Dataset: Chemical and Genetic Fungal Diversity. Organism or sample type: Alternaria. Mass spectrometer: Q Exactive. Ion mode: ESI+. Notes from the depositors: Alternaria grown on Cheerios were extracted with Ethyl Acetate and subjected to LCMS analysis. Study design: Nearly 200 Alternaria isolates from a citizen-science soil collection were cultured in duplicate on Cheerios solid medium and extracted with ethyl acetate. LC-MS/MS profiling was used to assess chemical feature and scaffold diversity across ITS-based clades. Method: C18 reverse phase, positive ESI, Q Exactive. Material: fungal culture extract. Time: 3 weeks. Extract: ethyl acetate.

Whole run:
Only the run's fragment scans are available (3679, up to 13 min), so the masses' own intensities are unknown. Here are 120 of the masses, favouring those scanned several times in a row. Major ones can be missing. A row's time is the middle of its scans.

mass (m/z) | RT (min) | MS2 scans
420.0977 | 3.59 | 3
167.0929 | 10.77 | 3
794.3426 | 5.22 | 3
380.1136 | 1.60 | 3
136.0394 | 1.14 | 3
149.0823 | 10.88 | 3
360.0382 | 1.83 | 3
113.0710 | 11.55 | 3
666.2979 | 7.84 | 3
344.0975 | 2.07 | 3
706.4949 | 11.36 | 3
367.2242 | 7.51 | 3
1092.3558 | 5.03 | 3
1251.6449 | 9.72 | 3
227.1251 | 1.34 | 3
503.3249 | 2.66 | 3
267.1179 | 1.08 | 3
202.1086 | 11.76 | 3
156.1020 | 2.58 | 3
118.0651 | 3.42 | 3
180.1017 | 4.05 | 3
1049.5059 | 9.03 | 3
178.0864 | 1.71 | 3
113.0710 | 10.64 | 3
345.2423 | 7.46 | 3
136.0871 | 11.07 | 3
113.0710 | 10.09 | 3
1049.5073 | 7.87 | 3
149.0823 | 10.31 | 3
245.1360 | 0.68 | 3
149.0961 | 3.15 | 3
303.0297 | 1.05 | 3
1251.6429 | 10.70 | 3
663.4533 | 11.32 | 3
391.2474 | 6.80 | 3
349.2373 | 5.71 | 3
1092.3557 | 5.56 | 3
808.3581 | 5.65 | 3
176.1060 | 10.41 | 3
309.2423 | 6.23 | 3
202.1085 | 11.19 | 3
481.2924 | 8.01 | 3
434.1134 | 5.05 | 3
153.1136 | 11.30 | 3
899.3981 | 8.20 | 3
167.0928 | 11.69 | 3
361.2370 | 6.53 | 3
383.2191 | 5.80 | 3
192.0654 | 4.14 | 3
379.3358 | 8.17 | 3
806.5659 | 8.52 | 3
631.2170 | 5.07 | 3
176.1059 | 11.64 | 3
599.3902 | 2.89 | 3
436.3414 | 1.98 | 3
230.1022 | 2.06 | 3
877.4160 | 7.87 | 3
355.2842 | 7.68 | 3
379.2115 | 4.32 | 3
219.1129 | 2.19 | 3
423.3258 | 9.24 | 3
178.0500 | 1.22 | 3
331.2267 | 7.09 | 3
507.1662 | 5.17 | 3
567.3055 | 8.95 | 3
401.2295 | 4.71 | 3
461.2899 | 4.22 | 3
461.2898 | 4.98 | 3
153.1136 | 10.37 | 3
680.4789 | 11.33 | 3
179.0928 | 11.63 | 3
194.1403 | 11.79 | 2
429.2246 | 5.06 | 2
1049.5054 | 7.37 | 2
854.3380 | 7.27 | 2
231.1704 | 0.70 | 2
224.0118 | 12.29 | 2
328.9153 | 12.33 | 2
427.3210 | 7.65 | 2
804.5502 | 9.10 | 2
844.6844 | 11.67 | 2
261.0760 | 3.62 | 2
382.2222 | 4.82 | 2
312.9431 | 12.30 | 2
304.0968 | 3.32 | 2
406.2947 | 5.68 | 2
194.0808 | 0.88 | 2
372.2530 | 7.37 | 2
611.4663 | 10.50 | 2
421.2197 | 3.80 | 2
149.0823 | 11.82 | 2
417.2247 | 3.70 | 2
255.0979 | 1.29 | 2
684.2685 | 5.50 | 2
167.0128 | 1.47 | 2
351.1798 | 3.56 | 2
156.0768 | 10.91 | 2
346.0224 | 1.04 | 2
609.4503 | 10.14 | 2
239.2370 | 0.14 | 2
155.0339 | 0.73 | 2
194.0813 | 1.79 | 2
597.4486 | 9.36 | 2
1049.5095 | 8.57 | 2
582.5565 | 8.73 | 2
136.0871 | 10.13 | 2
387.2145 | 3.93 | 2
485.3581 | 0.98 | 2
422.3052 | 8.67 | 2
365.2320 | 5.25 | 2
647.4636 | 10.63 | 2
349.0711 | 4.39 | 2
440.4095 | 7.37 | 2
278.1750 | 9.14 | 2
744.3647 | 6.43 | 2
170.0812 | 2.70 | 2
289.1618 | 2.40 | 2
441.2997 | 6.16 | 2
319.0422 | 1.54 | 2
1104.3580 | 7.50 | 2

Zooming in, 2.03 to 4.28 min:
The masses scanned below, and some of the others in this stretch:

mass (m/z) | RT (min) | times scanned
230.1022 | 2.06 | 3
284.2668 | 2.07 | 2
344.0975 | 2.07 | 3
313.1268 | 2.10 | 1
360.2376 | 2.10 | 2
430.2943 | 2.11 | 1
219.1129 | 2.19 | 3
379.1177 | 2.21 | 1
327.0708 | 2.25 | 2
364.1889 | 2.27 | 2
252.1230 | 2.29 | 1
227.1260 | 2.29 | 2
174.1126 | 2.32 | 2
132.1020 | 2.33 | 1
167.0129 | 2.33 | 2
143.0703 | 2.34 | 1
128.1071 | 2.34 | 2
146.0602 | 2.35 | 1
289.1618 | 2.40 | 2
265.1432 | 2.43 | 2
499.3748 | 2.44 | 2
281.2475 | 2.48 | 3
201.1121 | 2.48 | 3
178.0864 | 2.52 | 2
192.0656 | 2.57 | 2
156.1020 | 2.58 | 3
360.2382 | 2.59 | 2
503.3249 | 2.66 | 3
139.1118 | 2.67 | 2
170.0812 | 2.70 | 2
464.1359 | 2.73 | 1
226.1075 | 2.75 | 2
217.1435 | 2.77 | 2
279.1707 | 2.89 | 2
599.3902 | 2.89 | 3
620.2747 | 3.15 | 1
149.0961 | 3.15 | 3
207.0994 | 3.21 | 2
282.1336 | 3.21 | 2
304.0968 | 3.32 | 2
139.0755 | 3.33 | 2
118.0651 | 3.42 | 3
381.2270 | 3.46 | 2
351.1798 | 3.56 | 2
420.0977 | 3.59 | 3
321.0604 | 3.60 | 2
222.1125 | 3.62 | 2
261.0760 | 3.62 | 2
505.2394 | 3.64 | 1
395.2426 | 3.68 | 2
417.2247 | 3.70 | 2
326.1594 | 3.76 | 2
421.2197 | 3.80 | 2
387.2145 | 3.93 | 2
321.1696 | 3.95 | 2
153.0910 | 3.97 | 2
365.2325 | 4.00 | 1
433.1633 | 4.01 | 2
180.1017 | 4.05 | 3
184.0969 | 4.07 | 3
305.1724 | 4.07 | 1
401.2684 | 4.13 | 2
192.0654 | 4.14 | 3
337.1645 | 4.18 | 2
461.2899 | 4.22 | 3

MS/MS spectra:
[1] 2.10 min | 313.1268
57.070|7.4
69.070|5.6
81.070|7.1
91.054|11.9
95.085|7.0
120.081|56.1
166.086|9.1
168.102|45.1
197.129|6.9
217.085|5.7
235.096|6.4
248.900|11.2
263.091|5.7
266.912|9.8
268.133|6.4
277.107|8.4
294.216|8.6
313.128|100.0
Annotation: Tentative composition C14H18N4NaO3+. Estimated probability 0.59.
Peak formulas, by exact mass:
  57.070 C4H9+
  69.070 C5H9+
  81.070 C6H9+
  91.054 C7H7+
  95.085 C7H11+
  120.081 C8H10N+ loss of C6H8N3NaO3
  166.086 C9H12NO2+ loss of C5H6N3NaO
  168.102 C9H14NO2+ loss of C5H4N3NaO
  197.129 C10H17N2O2+ loss of C4HN2NaO
  235.096 C12H12N4Na+ loss of C2H6O3
  313.128 C14H18N4NaO3+ (precursor)

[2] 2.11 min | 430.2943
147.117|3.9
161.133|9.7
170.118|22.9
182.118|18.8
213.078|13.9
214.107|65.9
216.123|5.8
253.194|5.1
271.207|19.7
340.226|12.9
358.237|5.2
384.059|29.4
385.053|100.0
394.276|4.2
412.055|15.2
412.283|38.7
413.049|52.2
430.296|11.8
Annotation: The ion is C26H40NO4+. A better scan would help confirm this.

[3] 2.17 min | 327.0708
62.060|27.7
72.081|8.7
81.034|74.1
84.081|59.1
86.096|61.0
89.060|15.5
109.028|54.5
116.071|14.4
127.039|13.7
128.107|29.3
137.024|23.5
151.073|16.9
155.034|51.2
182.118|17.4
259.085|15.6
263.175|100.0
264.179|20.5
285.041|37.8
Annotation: Low-mass fragments fit 127.039 C6H7O3+, 116.071 C5H10NO2+, 109.028 C6H5O2+, 89.060 C4H9O2+, 86.096 C5H12N+, 84.081 C5H10N+, 81.034 C5H5O+, 72.081 C4H10N+, 62.060 C2H8NO+. Commonly read as 89.060 (polyethylene glycol unit), 86.096 (leucine or isoleucine immonium), 84.081 (lysine or pipecolate immonium), though other structures fit. No formula scored well. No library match.

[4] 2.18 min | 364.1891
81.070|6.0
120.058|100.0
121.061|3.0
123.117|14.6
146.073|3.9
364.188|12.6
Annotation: C17H31ClNO5+; most likely C17H30ClNO5 as [M+H]+. No structure assigned. Estimated probability 0.77.
Candidates for C17H30ClNO5 [M+H]+, with the chance of each:
  CC1(C)CC(OC(=O)CCC(=O)OCCO)CC(C)(C)N1CCCl (in silico) 18%
  not listed 82%
Peak formulas, by exact mass:
  81.070 C6H9+
  120.058 C5H11ClN+
  123.117 C9H15+
  364.188 C17H31ClNO5+ (precursor)

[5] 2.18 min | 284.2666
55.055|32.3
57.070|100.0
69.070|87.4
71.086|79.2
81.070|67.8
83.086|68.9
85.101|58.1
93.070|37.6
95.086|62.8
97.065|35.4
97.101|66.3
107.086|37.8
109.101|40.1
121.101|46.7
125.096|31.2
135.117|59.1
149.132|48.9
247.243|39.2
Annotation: Low-mass fragments fit 83.086 C6H11+, 81.070 C6H9+, 71.086 C5H11+, 69.070 C5H9+, 57.070 C4H9+, 55.055 C4H7+. No formula scored well. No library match.

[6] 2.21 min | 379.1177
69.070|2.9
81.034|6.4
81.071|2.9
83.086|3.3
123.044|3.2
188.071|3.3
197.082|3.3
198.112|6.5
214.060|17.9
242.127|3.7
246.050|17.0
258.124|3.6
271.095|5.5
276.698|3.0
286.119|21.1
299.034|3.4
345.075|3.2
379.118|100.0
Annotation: Low-mass fragments fit 123.044 C7H7O2+, 83.086 C6H11+, 81.034 C5H5O+, 69.070 C5H9+. No formula scored well. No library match.

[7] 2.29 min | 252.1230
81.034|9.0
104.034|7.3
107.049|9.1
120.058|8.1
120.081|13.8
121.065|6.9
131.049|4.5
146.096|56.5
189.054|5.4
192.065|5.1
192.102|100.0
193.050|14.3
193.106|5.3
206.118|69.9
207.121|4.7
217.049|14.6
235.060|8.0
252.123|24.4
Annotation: C13H18NO4+; most likely C13H17NO4 as [M+H]+. No structure assigned. Estimated probability 0.99.
Peak formulas, by exact mass:
  81.034 C5H5O+ loss of C8H13NO3
  104.034 C3H6NO3+ loss of C10H12O
  107.049 C7H7O+ loss of C6H11NO3
  120.081 C8H10N+ loss of C5H8O4
  121.065 C8H9O+ loss of C5H9NO3
  131.049 C9H7O+ loss of C4H11NO3
  146.096 C10H12N+ loss of C3H6O4
  189.054 C11H9O3+
  192.065 C10H10NO3+ loss of C3H8O
  192.102 C11H14NO2+ loss of C2H4O2
  193.050 C10H9O4+ loss of C3H9N
  206.118 C12H16NO2+ loss of CH2O2
  252.123 C13H18NO4+ (precursor)

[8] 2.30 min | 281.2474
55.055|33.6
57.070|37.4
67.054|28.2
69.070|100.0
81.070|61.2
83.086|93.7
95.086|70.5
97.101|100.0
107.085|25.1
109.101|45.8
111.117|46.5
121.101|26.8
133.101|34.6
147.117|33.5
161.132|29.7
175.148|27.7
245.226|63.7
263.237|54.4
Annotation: The ion is C18H33O2+. Estimated probability 1.00.
Peak formulas, by exact mass:
  55.055 C4H7+
  57.070 C4H9+
  67.054 C5H7+
  69.070 C5H9+
  81.070 C6H9+
  83.086 C6H11+ loss of C12H22O2
  95.086 C7H11+ loss of C11H22O2
  97.101 C7H13+ loss of C11H20O2
  107.085 C8H11+ loss of C10H22O2
  109.101 C8H13+ loss of C10H20O2
  111.117 C8H15+ loss of C10H18O2
  121.101 C9H13+ loss of C9H20O2
  133.101 C10H13+
  147.117 C11H15+
  245.226 C18H29+ loss of 2 H2O
  263.237 C18H31O+ loss of H2O

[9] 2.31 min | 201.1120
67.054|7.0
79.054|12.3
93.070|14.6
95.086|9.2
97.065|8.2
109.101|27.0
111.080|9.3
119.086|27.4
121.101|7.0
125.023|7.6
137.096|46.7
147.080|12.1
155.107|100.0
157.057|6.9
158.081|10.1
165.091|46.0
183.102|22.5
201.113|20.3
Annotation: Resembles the [M+H-H2O]+ spectrum of Sebacic acid (O=C(O)CCCCCCCCC(=O)O, m/z 185.1172); the precursor differs by +O. That gives C10H17O4+. The scaffold is a hypothesis.
Peak formulas, by exact mass:
  67.054 C5H7+ loss of C5H10O4
  79.054 C6H7+ loss of C4H10O4
  93.070 C7H9+ loss of C3H8O4
  95.086 C7H11+ loss of C3H6O4
  97.065 C6H9O+ loss of C4H8O3
  111.080 C7H11O+ loss of C3H6O3
  119.086 C9H11+
  121.101 C9H13+ loss of CH4O4
  137.096 C9H13O+ loss of CH2O2 + H2O
  147.080 C10H11O+ loss of 3 H2O
  155.107 C9H15O2+ loss of CH2O2
  165.091 C10H13O2+ loss of 2 H2O
  183.102 C10H15O3+ loss of H2O
  201.113 C10H17O4+ (precursor)

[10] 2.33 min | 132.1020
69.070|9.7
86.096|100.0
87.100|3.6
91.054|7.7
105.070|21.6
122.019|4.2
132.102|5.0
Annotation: C6H14NO2+; most likely C6H13NO2 as [M+H]+. No structure assigned. Estimated probability 1.00. Likely class: Carboxylic acids and derivatives.
Candidates for C6H13NO2 [M+H]+, with the chance of each:
  Leucine, CC(C)CC(N)C(=O)O 15%
  Isoleucine, CCC(C)C(N)C(=O)O 4%
  Norleucine, CCCCC(N)C(=O)O 4%
  not listed 77%
Peak formulas, by exact mass:
  69.070 C5H9+ loss of CH5NO2
  86.096 C5H12N+ loss of CH2O2
  132.102 C6H14NO2+ (precursor)

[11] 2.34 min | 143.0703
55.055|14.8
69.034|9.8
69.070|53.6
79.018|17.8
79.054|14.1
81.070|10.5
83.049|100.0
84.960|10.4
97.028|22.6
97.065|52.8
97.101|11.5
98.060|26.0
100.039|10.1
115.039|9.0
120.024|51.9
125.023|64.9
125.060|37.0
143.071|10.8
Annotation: The ion is C7H11O3+. Estimated probability 0.99.
Peak formulas, by exact mass:
  55.055 C4H7+ loss of C3H4O3
  69.034 C4H5O+ loss of C3H6O2
  69.070 C5H9+ loss of C2H2O3
  79.018 C5H3O+
  79.054 C6H7+ loss of CH2O2 + H2O
  81.070 C6H9+ loss of CH2O3
  83.049 C5H7O+ loss of C2H4O2
  97.028 C5H5O2+ loss of C2H6O
  97.065 C6H9O+ loss of CH2O2
  115.039 C5H7O3+ loss of C2H4
  125.060 C7H9O2+ loss of H2O
  143.071 C7H11O3+ (precursor)

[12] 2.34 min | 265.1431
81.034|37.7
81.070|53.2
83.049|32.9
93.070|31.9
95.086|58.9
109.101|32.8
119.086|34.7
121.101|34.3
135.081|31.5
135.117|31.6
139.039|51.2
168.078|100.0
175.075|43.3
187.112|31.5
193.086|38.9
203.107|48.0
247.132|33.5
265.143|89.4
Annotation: The ion is C15H21O4+. Estimated probability 1.00.
Peak formulas, by exact mass:
  81.034 C5H5O+ loss of C10H16O3
  81.070 C6H9+ loss of C9H12O4
  83.049 C5H7O+ loss of C10H14O3
  93.070 C7H9+ loss of C8H12O4
  95.086 C7H11+ loss of C8H10O4
  109.101 C8H13+ loss of C7H8O4
  119.086 C9H11+ loss of C6H10O4
  121.101 C9H13+ loss of C6H8O4
  135.081 C9H11O+ loss of C6H10O3
  135.117 C10H15+ loss of C5H6O4
  139.039 C7H7O3+ loss of C8H14O
  168.078 C9H12O3+•
  175.075 C11H11O2+ loss of C4H10O2
  187.112 C13H15O+ loss of C2H6O3
  193.086 C11H13O3+ loss of C4H8O
  203.107 C13H15O2+ loss of C2H6O2
  247.132 C15H19O3+ loss of H2O
  265.143 C15H21O4+ (precursor)

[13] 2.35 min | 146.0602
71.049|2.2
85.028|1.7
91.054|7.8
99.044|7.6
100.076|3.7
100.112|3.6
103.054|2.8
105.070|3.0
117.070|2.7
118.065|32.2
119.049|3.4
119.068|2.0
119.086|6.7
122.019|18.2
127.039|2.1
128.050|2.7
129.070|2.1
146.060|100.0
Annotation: The ion is C9H8NO+. Estimated probability 1.00. Likely class: Indoles and derivatives.
Peak formulas, by exact mass:
  91.054 C7H7+ loss of C2HNO
  103.054 C8H7+ loss of HNCO
  118.065 C8H8N+ loss of CO
  119.049 C8H7O+ loss of HCN
  128.050 C9H6N+ loss of H2O
  146.060 C9H8NO+ (precursor)

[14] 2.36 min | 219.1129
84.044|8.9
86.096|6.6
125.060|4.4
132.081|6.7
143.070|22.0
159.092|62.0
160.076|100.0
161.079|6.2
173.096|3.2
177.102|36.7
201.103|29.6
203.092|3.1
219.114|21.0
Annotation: C12H15N2O2+; most likely C12H14N2O2 as [M+H]+. No structure assigned. Estimated probability 0.84.
Peak formulas, by exact mass:
  84.044 C4H6NO+ loss of C8H9NO
  125.060 C7H9O2+ loss of C5H6N2
  132.081 C9H10N+ loss of C3H5NO2
  159.092 C10H11N2+ loss of C2H4O2
  160.076 C10H10NO+ loss of C2H5NO
  177.102 C10H13N2O+ loss of C2H2O
  201.103 C12H13N2O+ loss of H2O
  219.114 C12H15N2O2+ (precursor)

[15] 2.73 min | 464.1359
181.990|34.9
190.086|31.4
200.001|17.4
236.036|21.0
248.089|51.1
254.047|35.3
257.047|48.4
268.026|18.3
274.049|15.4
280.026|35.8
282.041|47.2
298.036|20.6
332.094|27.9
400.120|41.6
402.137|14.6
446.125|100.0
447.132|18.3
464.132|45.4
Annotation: Losses from the precursor: H2O to 446.125, CH2O2 + H2O to 400.120, C5H8O4 to 332.094. No formula scored well. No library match.

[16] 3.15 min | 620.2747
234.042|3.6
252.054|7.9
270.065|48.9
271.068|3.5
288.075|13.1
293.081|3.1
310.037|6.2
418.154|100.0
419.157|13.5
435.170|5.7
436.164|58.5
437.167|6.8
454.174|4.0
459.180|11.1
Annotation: No formula scored well. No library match.

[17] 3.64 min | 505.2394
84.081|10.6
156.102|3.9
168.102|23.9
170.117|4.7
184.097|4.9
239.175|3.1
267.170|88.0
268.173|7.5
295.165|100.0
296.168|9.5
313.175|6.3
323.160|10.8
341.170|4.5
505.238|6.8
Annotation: Best formula C22H36N2O11 as [M+H]+; not identified further.
Peak formulas, by exact mass:
  84.081 C5H10N+
  168.102 C9H14NO2+
  170.117 C9H16NO2+
  184.097 C9H14NO3+
  267.170 C14H23N2O3+
  295.165 C15H23N2O4+
  313.175 C15H25N2O5+ loss of C7H12O6
  323.160 C16H23N2O5+ loss of C6H14O6
  341.170 C16H25N2O6+ loss of C6H12O5
  505.238 C22H37N2O11+ (precursor)

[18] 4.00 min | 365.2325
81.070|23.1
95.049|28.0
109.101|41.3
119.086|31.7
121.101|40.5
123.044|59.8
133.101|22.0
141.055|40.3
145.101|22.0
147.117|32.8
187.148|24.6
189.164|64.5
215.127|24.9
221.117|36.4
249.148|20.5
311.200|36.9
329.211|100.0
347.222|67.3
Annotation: The ion is C21H33O5+. Estimated probability 1.00.
Peak formulas, by exact mass:
  81.070 C6H9+
  95.049 C6H7O+
  109.101 C8H13+
  119.086 C9H11+
  121.101 C9H13+
  123.044 C7H7O2+
  133.101 C10H13+
  141.055 C7H9O3+
  145.101 C11H13+
  147.117 C11H15+
  187.148 C14H19+ loss of C7H14O5
  189.164 C14H21+ loss of C7H12O5
  215.127 C11H19O4+ loss of C10H14O
  221.117 C13H17O3+ loss of C8H16O2
  249.148 C15H21O3+ loss of C6H12O2
  311.200 C21H27O2+ loss of 3 H2O
  329.211 C21H29O3+ loss of 2 H2O
  347.222 C21H31O4+ loss of H2O

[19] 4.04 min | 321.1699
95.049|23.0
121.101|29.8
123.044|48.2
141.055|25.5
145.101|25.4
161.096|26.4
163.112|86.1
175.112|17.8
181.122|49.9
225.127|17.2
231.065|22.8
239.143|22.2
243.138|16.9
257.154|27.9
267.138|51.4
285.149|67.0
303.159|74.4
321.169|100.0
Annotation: C18H25O5+; most likely C18H24O5 as [M+H]+. No structure assigned. Estimated probability 0.97.
Candidates for C18H24O5 [M+H]+, with the chance of each:
  CC12CCC3C(CCC4(O)C(O)C(=O)C=CC34O)C1CCC2=O 4%
  Tricycloalternarene L, CC(CCC(=O)O)C1=CCC2(C)OC3=C(CC12)C(=O)CCC3O 3%
  Tricycloalternarene a, CC(CCC(=O)O)C1=CCC2(C)OC3=C(CC12)C(=O)C(O)CC3 3%
  not listed 90%
Peak formulas, by exact mass:
  95.049 C6H7O+
  121.101 C9H13+
  123.044 C7H7O2+ loss of C11H18O3
  141.055 C7H9O3+ loss of C11H16O2
  145.101 C11H13+ loss of C7H12O5
  161.096 C11H13O+ loss of C7H12O4
  163.112 C11H15O+ loss of C7H10O4
  175.112 C12H15O+ loss of C6H10O4
  181.122 C11H17O2+ loss of C7H8O3
  225.127 C16H17O+
  239.143 C17H19O+
  243.138 C16H19O2+ loss of C2H6O3
  257.154 C17H21O2+ loss of CH2O2 + H2O
  267.138 C18H19O2+ loss of 3 H2O
  285.149 C18H21O3+ loss of 2 H2O
  303.159 C18H23O4+ loss of H2O
  321.169 C18H25O5+ (precursor)

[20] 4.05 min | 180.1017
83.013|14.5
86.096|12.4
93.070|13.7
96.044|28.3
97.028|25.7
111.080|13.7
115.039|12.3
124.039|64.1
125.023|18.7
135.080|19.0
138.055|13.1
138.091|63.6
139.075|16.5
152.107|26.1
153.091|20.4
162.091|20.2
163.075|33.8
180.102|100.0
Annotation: Tentative composition C10H14NO2+. Estimated probability 0.87.
Peak formulas, by exact mass:
  83.013 C4H3O2+ loss of C6H11N
  93.070 C7H9+ loss of C3H5NO2
  96.044 C5H6NO+ loss of C5H8O
  97.028 C5H5O2+ loss of C5H9N
  111.080 C7H11O+ loss of C3H3NO
  124.039 C6H6NO2+ loss of C4H8
  135.080 C9H11O+ loss of CH3NO
  138.055 C7H8NO2+ loss of C3H6
  138.091 C8H12NO+ loss of C2H2O
  139.075 C8H11O2+ loss of C2H3N
  152.107 C9H14NO+ loss of CO
  153.091 C9H13O2+ loss of HCN
  162.091 C10H12NO+ loss of H2O
  163.075 C10H11O2+ loss of NH3
  180.102 C10H14NO2+ (precursor)

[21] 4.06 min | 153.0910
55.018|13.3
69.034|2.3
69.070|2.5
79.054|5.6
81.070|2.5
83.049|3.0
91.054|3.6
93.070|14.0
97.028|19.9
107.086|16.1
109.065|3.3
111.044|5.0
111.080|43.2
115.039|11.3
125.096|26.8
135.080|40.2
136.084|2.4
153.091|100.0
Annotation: The ion is C9H13O2+. Estimated probability 1.00.
Peak formulas, by exact mass:
  55.018 C3H3O+ loss of C6H10O
  69.034 C4H5O+ loss of C5H8O
  69.070 C5H9+ loss of C4H4O2
  79.054 C6H7+ loss of C3H6O2
  81.070 C6H9+ loss of C3H4O2
  83.049 C5H7O+ loss of C4H6O
  91.054 C7H7+ loss of C2H6O2
  93.070 C7H9+ loss of C2H4O2
  97.028 C5H5O2+ loss of C4H8
  107.086 C8H11+ loss of CH2O2
  109.065 C7H9O+ loss of C2H4O
  111.044 C6H7O2+ loss of C3H6
  111.080 C7H11O+ loss of C2H2O
  125.096 C8H13O+ loss of CO
  135.080 C9H11O+ loss of H2O
  153.091 C9H13O2+ (precursor)

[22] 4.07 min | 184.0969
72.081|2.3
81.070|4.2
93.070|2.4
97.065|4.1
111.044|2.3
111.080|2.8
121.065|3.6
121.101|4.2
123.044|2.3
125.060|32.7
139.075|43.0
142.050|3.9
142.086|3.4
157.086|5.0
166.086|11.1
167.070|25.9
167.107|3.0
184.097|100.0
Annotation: C9H14NO3+; most likely C9H13NO3 as [M+H]+. No structure assigned. Estimated probability 0.92.
Candidates for C9H13NO3 [M+H]+, with the chance of each:
  3-Aipta, CC(=O)C1=C(O)C(C(C)C)NC1=O 15%
  not listed 85%
Peak formulas, by exact mass:
  72.081 C4H10N+ loss of C5H4O3
  81.070 C6H9+ loss of C3H5NO3
  93.070 C7H9+ loss of C2H5NO3
  97.065 C6H9O+ loss of C3H5NO2
  111.044 C6H7O2+ loss of C3H7NO
  111.080 C7H11O+ loss of C2H3NO2
  121.065 C8H9O+ loss of CH5NO2
  123.044 C7H7O2+ loss of C2H7NO
  125.060 C7H9O2+ loss of C2H5NO
  139.075 C8H11O2+ loss of CH3NO
  142.050 C6H8NO3+ loss of C3H6
  142.086 C7H12NO2+ loss of C2H2O
  157.086 C8H13O3+ loss of HCN
  166.086 C9H12NO2+ loss of H2O
  167.070 C9H11O3+ loss of NH3
  184.097 C9H14NO3+ (precursor)

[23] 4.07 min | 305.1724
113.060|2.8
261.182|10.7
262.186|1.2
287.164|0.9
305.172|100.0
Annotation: C16H26NaO4+; most likely C16H26O4 as [M+Na]+. No structure assigned. Estimated probability 0.97.
Peak formulas, by exact mass:
  113.060 C6H9O2+ loss of C10H17NaO2
  261.182 C15H26NaO2+ loss of CO2
  305.172 C16H26NaO4+ (precursor)

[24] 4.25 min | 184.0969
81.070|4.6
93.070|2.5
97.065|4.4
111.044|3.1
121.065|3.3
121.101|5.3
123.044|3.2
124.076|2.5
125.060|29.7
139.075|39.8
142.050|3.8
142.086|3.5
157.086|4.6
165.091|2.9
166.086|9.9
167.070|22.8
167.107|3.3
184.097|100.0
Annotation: C9H14NO3+; most likely C9H13NO3 as [M+H]+. No structure assigned. Estimated probability 0.91.
Candidates for C9H13NO3 [M+H]+, with the chance of each:
  3-Aipta, CC(=O)C1=C(O)C(C(C)C)NC1=O 15%
  not listed 85%
Peak formulas, by exact mass:
  81.070 C6H9+ loss of C3H5NO3
  93.070 C7H9+ loss of C2H5NO3
  97.065 C6H9O+ loss of C3H5NO2
  111.044 C6H7O2+ loss of C3H7NO
  121.065 C8H9O+ loss of CH5NO2
  123.044 C7H7O2+ loss of C2H7NO
  124.076 C7H10NO+ loss of C2H4O2
  125.060 C7H9O2+ loss of C2H5NO
  139.075 C8H11O2+ loss of CH3NO
  142.050 C6H8NO3+ loss of C3H6
  142.086 C7H12NO2+ loss of C2H2O
  157.086 C8H13O3+ loss of HCN
  166.086 C9H12NO2+ loss of H2O
  167.070 C9H11O3+ loss of NH3
  184.097 C9H14NO3+ (precursor)

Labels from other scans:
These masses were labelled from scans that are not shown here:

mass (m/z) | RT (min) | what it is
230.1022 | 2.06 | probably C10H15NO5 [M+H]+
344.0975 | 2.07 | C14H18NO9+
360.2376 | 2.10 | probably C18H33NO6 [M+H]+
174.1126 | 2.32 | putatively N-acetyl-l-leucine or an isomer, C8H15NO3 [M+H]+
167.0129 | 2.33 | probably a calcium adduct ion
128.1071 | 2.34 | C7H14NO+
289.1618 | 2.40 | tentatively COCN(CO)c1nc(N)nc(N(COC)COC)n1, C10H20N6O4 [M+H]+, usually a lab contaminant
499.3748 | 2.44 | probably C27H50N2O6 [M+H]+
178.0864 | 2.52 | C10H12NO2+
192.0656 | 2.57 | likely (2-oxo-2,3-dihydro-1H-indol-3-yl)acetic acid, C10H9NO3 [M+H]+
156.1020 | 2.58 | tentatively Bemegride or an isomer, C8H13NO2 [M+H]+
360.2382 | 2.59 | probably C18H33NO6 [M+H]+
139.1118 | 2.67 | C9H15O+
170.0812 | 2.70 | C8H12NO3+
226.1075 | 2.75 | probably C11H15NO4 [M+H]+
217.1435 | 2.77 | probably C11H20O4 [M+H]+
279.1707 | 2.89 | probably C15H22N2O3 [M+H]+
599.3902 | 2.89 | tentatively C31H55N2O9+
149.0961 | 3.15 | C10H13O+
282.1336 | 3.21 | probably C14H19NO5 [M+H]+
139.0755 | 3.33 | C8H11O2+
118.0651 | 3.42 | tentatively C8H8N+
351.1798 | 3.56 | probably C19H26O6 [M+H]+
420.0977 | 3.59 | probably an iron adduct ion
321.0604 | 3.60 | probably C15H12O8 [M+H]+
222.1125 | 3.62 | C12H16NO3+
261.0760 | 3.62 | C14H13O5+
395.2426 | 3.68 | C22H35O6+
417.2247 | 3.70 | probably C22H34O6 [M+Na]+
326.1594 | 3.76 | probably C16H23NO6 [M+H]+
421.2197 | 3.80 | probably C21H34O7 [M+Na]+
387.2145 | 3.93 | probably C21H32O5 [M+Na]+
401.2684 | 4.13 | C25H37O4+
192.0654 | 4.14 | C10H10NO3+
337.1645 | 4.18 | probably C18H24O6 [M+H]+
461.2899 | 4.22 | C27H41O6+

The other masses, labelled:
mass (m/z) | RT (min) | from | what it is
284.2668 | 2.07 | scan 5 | no label
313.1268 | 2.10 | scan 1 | tentatively C14H18N4NaO3+
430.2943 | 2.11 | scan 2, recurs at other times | probably C26H40NO4+ (perhaps background, or a peak's tail)
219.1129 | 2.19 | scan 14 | probably C12H14N2O2 [M+H]+
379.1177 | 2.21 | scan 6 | no label
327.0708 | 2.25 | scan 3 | no label
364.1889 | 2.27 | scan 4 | probably C17H30ClNO5 [M+H]+
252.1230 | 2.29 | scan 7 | probably C13H17NO4 [M+H]+
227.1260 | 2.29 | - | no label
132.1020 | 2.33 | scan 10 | probably C6H13NO2 [M+H]+
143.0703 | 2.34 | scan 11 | C7H11O3+
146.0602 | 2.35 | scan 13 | C9H8NO+
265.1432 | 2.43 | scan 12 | C15H21O4+
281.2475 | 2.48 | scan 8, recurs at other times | C18H33O2+ (perhaps background, or a peak's tail)
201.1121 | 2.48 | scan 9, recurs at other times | C10H17O4+ (perhaps background, or a peak's tail)
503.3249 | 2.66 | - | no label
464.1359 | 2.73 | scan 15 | no label
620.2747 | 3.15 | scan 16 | no label
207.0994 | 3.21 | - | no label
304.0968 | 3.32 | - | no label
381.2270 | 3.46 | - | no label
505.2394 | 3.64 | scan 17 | probably C22H36N2O11 [M+H]+
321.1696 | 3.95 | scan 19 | probably C18H24O5 [M+H]+
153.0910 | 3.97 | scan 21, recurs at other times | C9H13O2+ (perhaps background, or a peak's tail)
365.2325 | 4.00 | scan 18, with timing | probably [M+H]+ of the molecule that gives 387.2145 (C21H32O5)
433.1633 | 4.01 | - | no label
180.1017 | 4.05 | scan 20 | tentatively C10H14NO2+
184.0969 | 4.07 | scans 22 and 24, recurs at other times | probably C9H13NO3 [M+H]+ (perhaps background, or a peak's tail)
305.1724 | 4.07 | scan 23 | probably C16H26O4 [M+Na]+

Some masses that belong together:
- At 3.93 min, 2 masses probably come from one molecule, C21H32O5: 387.2145 [M+Na]+ and 365.2325 [M+H]+.